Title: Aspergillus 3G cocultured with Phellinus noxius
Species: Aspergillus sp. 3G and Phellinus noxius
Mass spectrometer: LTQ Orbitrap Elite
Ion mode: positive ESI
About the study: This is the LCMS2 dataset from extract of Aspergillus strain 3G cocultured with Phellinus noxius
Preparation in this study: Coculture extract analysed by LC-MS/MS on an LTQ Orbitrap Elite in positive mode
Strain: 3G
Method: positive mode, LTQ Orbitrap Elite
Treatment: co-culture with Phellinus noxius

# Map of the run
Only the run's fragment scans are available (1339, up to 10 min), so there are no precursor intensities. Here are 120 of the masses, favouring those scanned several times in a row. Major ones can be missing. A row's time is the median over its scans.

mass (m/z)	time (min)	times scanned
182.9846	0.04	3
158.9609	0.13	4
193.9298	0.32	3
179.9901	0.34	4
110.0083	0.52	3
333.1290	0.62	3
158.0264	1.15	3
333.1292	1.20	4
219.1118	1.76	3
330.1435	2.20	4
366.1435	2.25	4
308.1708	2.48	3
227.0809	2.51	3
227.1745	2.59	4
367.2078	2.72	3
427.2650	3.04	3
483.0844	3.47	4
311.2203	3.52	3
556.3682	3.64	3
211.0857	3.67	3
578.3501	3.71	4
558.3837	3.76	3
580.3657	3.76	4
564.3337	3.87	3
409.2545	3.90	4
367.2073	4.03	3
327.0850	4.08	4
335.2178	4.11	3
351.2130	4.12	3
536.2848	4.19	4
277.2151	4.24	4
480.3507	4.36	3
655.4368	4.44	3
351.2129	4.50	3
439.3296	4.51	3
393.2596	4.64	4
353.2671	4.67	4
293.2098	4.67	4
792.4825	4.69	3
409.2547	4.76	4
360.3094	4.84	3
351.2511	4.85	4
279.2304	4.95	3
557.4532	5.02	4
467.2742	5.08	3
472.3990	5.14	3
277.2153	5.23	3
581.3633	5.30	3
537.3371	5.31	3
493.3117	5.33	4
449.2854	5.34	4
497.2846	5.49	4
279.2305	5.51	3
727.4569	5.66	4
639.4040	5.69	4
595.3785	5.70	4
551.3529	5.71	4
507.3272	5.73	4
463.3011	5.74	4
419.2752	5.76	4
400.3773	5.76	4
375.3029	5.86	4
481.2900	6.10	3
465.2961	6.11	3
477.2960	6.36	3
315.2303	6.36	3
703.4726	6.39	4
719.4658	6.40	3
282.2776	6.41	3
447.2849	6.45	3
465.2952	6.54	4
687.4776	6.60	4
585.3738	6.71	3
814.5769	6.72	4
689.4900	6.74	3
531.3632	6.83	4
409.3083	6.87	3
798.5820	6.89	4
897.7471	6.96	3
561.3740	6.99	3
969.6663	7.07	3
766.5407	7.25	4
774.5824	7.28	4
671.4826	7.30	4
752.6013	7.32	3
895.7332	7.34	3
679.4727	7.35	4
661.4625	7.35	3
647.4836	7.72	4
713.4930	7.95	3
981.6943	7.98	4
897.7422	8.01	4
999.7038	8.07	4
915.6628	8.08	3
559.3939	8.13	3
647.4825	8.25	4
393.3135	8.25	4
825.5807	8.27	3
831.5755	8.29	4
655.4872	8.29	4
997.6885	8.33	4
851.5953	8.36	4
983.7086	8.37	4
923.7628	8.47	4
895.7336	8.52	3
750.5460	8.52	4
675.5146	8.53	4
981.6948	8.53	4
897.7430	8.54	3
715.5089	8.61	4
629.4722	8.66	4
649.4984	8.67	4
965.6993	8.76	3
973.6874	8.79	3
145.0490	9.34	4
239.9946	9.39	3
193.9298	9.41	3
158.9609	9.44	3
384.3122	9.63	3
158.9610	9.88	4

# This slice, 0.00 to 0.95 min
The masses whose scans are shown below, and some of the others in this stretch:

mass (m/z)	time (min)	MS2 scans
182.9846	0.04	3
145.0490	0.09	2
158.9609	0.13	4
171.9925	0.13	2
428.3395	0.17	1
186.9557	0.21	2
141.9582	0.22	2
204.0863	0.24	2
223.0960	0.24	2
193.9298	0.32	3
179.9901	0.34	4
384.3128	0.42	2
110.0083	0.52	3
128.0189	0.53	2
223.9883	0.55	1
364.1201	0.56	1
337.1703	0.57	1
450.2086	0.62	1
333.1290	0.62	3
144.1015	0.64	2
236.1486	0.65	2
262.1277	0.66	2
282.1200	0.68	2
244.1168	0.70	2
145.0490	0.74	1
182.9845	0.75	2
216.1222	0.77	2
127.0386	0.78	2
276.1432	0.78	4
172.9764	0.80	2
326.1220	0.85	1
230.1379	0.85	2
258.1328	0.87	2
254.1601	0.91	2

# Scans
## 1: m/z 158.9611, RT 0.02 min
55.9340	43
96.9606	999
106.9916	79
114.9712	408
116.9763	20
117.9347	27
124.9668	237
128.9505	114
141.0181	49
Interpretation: Reads as inorganic or metal-containing ion. Estimated probability 0.80.

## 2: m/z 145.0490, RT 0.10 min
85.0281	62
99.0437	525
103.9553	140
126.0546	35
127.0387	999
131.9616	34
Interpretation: Ion formula C6H9O4+; adduct and structure open. Estimated probability 1.00.
Assigned peaks:
  127.0387: C6H7O3+ (loss of H2O)
  99.0437: C5H7O2+ (loss of CH2O2)
  85.0281: C4H5O2+ (loss of C2H4O2)

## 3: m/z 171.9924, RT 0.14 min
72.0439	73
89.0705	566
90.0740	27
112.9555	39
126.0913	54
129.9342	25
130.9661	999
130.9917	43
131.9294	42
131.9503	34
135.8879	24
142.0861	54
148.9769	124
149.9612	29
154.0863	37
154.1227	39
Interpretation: Probably not a sample metabolite as such: iron adduct ion, FeC4H8N2O2+. Estimated probability 0.81.

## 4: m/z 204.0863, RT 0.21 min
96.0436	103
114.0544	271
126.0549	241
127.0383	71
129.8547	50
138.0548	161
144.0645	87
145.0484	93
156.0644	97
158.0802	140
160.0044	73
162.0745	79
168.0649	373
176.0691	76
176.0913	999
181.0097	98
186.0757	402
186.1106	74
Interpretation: Ion formula C8H14NO5+; adduct and structure open. Estimated probability 1.00.
Assigned peaks:
  186.0757: C8H12NO4+ (loss of H2O)
  176.0913: C7H14NO4+ (loss of CO)
  168.0649: C8H10NO3+ (loss of 2 H2O)
  158.0802: C7H12NO3+ (loss of CH2O2)
  156.0644: C7H10NO3+ (loss of CH4O2)
  145.0484: C6H9O4+ (loss of C2H5NO)
  144.0645: C6H10NO3+ (loss of C2H4O2)
  138.0548: C7H8NO2+
  127.0383: C6H7O3+ (loss of C2H7NO2)
  126.0549: C6H8NO2+ (loss of C2H6O3)
  114.0544: C5H8NO2+ (loss of C3H6O3)
  96.0436: C5H6NO+
Candidates for C8H15NO6 [M+H-H2O]+, with the chance of each:
  CN(C=O)C1C(O)OC(CO)C(O)C1O 11%
  not listed 89%

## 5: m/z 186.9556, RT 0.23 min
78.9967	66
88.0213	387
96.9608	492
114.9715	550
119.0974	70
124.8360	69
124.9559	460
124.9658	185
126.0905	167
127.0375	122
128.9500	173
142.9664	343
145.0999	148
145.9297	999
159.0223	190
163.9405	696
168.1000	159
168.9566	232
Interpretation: Reads as inorganic or metal-containing ion. Estimated probability 0.80.

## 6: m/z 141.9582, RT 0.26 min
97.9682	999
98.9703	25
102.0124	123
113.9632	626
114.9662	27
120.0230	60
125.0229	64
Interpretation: Reads as inorganic or metal-containing ion. Estimated probability 0.80.

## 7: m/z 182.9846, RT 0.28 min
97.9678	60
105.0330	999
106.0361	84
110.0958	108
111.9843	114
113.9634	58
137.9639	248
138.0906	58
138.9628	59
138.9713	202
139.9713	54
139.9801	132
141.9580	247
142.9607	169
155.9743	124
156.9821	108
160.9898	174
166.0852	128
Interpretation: Neutral losses: HCN to 155.9743, HNCO to 139.9801, CH3NO to 137.9639.

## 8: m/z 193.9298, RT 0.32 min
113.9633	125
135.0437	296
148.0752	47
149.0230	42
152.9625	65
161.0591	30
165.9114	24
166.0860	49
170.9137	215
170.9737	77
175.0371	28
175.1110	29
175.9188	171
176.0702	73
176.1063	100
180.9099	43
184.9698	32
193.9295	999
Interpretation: Probably not a sample metabolite as such: iron adduct ion, FeC3H5NO3Cl+. Estimated probability 0.82.

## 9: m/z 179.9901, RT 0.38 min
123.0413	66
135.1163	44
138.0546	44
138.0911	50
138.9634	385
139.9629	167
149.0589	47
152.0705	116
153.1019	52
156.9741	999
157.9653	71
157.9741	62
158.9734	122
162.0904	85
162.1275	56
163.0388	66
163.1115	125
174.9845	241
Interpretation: Reads as inorganic or metal-containing ion. A better scan would help confirm this. Estimated probability 0.78.

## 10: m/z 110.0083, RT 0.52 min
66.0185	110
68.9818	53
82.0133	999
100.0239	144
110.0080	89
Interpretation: Probably not a sample metabolite as such: magnesium adduct ion, MgC3H4NO2+. Estimated probability 0.71.

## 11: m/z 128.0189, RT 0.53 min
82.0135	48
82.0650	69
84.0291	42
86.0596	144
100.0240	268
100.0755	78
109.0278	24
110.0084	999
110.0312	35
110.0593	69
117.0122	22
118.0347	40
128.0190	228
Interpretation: Neutral losses: H2O to 110.0084, CO to 100.0240.

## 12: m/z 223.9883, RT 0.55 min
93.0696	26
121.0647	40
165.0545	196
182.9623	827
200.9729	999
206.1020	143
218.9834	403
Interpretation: Reads as inorganic or metal-containing ion. Estimated probability 0.65.

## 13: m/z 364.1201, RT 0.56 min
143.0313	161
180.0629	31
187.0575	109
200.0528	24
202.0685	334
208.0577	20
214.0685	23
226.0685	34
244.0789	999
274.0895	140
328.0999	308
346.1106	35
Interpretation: Likely formula C12H23NO10 ([M+Na]+, ion C12H23NNaO10+). Estimated probability 0.97.
Assigned peaks:
  274.0895: C9H17NNaO7+ (loss of C3H6O3)
  244.0789: C8H15NNaO6+
  202.0685: C6H13NNaO5+
  187.0575: C6H12NaO5+
  143.0313: C4H8NaO4+

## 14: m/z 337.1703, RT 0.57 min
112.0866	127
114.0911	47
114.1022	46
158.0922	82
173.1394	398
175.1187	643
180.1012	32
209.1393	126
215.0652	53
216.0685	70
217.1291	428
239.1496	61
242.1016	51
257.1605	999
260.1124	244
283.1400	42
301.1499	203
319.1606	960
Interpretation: Likely formula C12H24N4O7 ([M+H]+, ion C12H25N4O7+). Estimated probability 0.91.
Assigned peaks:
  319.1606: C12H23N4O6+ (loss of H2O)
  301.1499: C12H21N4O5+ (loss of 2 H2O)
  283.1400: C12H19N4O4+ (loss of 3 H2O)
  260.1124: C11H18NO6+ (loss of CH7N3O)
  257.1605: C11H21N4O3+ (loss of CH4O4)
  242.1016: C11H16NO5+
  239.1496: C11H19N4O2+
  217.1291: C8H17N4O3+
  209.1393: C10H17N4O+
  175.1187: C6H15N4O2+
  173.1394: C7H17N4O+
  158.0922: C6H12N3O2+
  114.1022: C5H12N3+
  114.0911: C6H12NO+
  112.0866: C5H10N3+
Candidates for C12H24N4O7 [M+H]+, with the chance of each:
  N2-Fructopyranosylarginine, N=C(N)NCCCC(NCC1(O)OCC(O)C(O)C1O)C(=O)O 17%
  NC(N)=NCCCC(NC(C=O)C(O)C(O)C(O)CO)C(=O)O (in silico) 8%
  NC(N)=NCCCC(NC1C(O)OC(CO)C(O)C1O)C(=O)O 7%
  NC(N)=NCCCC(NCC(=O)C(O)C(O)C(O)CO)C(=O)O 6%
  not listed 62%

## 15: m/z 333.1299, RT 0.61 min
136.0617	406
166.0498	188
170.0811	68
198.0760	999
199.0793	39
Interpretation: Low-mass fragments fit 170.0811 C8H12NO3+, 136.0617 C5H6N5+. Possible markers: 136.0617 (protonated adenine).

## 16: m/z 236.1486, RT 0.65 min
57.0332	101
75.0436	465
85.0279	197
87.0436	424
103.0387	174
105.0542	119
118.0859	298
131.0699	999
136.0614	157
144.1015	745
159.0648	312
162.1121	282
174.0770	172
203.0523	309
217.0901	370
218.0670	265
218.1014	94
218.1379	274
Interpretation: Neutral losses: H2O to 218.1379. Tentative formulas, best first: C10H22NO5+, score 0.85. The first would be C10H21NO5 as [M+H]+. Under C10H22NO5+: assigned ions: 218.1379 C10H20NO4+, 162.1121 C7H16NO3+, 159.0648 C7H11O4+, 144.1015 C7H14NO2+, 131.0699 C6H11O3+, 118.0859 C5H12NO2+, 105.0542 C4H9O3+, 103.0387 C4H7O3+, 87.0436 C4H7O2+, 85.0279 C4H5O2+, 75.0436 C3H7O2+, 57.0332 C3H5O+.

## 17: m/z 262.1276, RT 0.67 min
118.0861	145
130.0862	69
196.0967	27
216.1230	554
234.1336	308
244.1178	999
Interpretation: Ion formula C11H20NO6+; adduct and structure open. Another ion of the same compound would help confirm this. Estimated probability 0.92.
Assigned peaks:
  244.1178: C11H18NO5+ (loss of H2O)
  234.1336: C10H20NO5+ (loss of CO)
  216.1230: C10H18NO4+ (loss of CH2O2)
  130.0862: C6H12NO2+
  118.0861: C5H12NO2+

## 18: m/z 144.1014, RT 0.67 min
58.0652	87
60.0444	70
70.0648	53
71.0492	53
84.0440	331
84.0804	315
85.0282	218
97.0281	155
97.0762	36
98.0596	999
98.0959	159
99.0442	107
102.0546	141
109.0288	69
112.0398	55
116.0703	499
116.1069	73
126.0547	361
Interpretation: Tentative composition C7H14NO2+. This spectrum alone may not be enough to confirm it. Estimated probability 0.83.
Assigned peaks:
  116.1069: C6H14NO+ (loss of CO)
  116.0703: C5H10NO2+ (loss of C2H4)
  102.0546: C4H8NO2+ (loss of C3H6)
  99.0442: C5H7O2+ (loss of C2H7N)
  98.0959: C6H12N+ (loss of CH2O2)
  98.0596: C5H8NO+ (loss of C2H6O)
  85.0282: C4H5O2+ (loss of C3H9N)
  84.0804: C5H10N+ (loss of C2H4O2)
  84.0440: C4H6NO+ (loss of C3H8O)
  71.0492: C4H7O+ (loss of C3H7NO)
  70.0648: C4H8N+ (loss of C3H6O2)
  60.0444: C2H6NO+ (loss of C5H8O)
  58.0652: C3H8N+ (loss of C4H6O2)

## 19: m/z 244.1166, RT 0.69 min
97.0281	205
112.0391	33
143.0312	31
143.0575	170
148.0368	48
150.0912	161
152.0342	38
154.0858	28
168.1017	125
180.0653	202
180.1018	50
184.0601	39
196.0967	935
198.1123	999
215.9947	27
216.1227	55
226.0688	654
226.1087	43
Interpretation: Ion formula C11H18NO5+; adduct and structure open. Estimated probability 0.99. Likely class: Carboxylic acids and derivatives.
Assigned peaks:
  216.1227: C10H18NO4+ (loss of CO)
  198.1123: C10H16NO3+ (loss of CH2O2)
  196.0967: C10H14NO3+ (loss of CH4O2)
  180.1018: C10H14NO2+ (loss of CH2O2 + H2O)
  180.0653: C9H10NO3+
  168.1017: C9H14NO2+ (loss of C2H4O3)
  150.0912: C9H12NO+ (loss of C2H6O4)
  97.0281: C5H5O2+

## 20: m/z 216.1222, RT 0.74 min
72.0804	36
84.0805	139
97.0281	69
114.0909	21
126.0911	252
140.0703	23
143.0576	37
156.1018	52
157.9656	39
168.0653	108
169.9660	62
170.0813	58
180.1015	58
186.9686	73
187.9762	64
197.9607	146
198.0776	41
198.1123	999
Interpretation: Ion formula C10H18NO4+; adduct and structure open. Estimated probability 1.00.
Assigned peaks:
  198.1123: C10H16NO3+ (loss of H2O)
  180.1015: C10H14NO2+ (loss of 2 H2O)
  170.0813: C8H12NO3+ (loss of C2H6O)
  168.0653: C8H10NO3+
  156.1018: C8H14NO2+ (loss of C2H4O2)
  126.0911: C7H12NO+ (loss of C3H6O3)
  97.0281: C5H5O2+
  84.0805: C5H10N+

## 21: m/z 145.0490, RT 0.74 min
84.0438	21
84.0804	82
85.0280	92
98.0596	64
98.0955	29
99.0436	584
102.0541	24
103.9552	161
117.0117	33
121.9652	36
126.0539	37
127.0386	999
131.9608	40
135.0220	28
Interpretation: Ion formula C6H9O4+; adduct and structure open. Another ion of the same compound would help confirm this. Estimated probability 0.92.
Assigned peaks:
  127.0386: C6H7O3+ (loss of H2O)
  99.0436: C5H7O2+ (loss of CH2O2)
  85.0280: C4H5O2+ (loss of C2H4O2)

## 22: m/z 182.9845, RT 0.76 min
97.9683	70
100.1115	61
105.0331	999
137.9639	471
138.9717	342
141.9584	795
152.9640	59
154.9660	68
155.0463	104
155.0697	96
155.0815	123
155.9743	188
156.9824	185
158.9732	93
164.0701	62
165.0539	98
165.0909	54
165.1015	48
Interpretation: Reads as inorganic or metal-containing ion. Estimated probability 0.80.

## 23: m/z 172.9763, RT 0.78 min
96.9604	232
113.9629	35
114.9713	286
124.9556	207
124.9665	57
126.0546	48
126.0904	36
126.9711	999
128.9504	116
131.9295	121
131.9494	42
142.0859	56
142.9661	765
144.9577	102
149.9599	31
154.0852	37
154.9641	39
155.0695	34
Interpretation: Reads as inorganic or metal-containing ion. Estimated probability 0.80.

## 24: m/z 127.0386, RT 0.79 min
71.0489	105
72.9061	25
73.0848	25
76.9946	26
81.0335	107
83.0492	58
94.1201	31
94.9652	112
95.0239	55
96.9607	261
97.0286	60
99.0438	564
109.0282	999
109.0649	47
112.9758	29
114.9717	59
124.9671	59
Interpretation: Ion formula C6H7O3+; adduct and structure open. Estimated probability 1.00.
Assigned peaks:
  109.0282: C6H5O2+ (loss of H2O)
  99.0438: C5H7O2+ (loss of CO)
  97.0286: C5H5O2+ (loss of CH2O)
  83.0492: C5H7O+ (loss of CO2)
  81.0335: C5H5O+ (loss of CH2O2)
  71.0489: C4H7O+ (loss of C2O2)

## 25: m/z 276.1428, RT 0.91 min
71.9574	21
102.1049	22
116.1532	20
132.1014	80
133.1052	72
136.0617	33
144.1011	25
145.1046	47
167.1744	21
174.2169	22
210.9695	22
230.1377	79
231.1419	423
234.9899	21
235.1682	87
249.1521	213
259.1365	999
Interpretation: Ion formula C12H22NO6+; adduct and structure open. Another ion of the same compound would help confirm this. Some main peaks are unassigned, so the spectrum may be mixed.

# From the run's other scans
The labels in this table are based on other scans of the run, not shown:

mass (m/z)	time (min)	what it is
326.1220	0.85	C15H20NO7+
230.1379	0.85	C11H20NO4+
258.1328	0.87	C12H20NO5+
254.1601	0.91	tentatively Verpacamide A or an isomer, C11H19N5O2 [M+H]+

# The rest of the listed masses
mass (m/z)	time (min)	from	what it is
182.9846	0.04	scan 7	no label
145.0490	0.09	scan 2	C6H9O4+
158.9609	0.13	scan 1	probably an inorganic or metal-containing ion
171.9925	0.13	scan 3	probably an iron adduct ion
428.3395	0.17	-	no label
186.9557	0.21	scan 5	probably an inorganic or metal-containing ion
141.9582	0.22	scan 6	probably an inorganic or metal-containing ion
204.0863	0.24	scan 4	C8H14NO5+
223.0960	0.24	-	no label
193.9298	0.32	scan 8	probably an iron adduct ion
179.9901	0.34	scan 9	probably an inorganic or metal-containing ion
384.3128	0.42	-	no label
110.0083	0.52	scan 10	probably a magnesium adduct ion
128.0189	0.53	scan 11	no label
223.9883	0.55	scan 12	probably an inorganic or metal-containing ion
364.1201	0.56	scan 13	probably C12H23NO10 [M+Na]+
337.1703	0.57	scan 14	probably C12H24N4O7 [M+H]+
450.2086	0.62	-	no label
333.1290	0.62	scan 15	no label
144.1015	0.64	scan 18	tentatively C7H14NO2+
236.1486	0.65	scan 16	no label
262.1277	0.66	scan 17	probably C11H20NO6+
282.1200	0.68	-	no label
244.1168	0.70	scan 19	C11H18NO5+
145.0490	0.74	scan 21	probably C6H9O4+
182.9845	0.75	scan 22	probably an inorganic or metal-containing ion
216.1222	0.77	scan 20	C10H18NO4+
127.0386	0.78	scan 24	C6H7O3+
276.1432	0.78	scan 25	probably C12H22NO6+ (the spectrum may be mixed)
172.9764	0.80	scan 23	probably an inorganic or metal-containing ion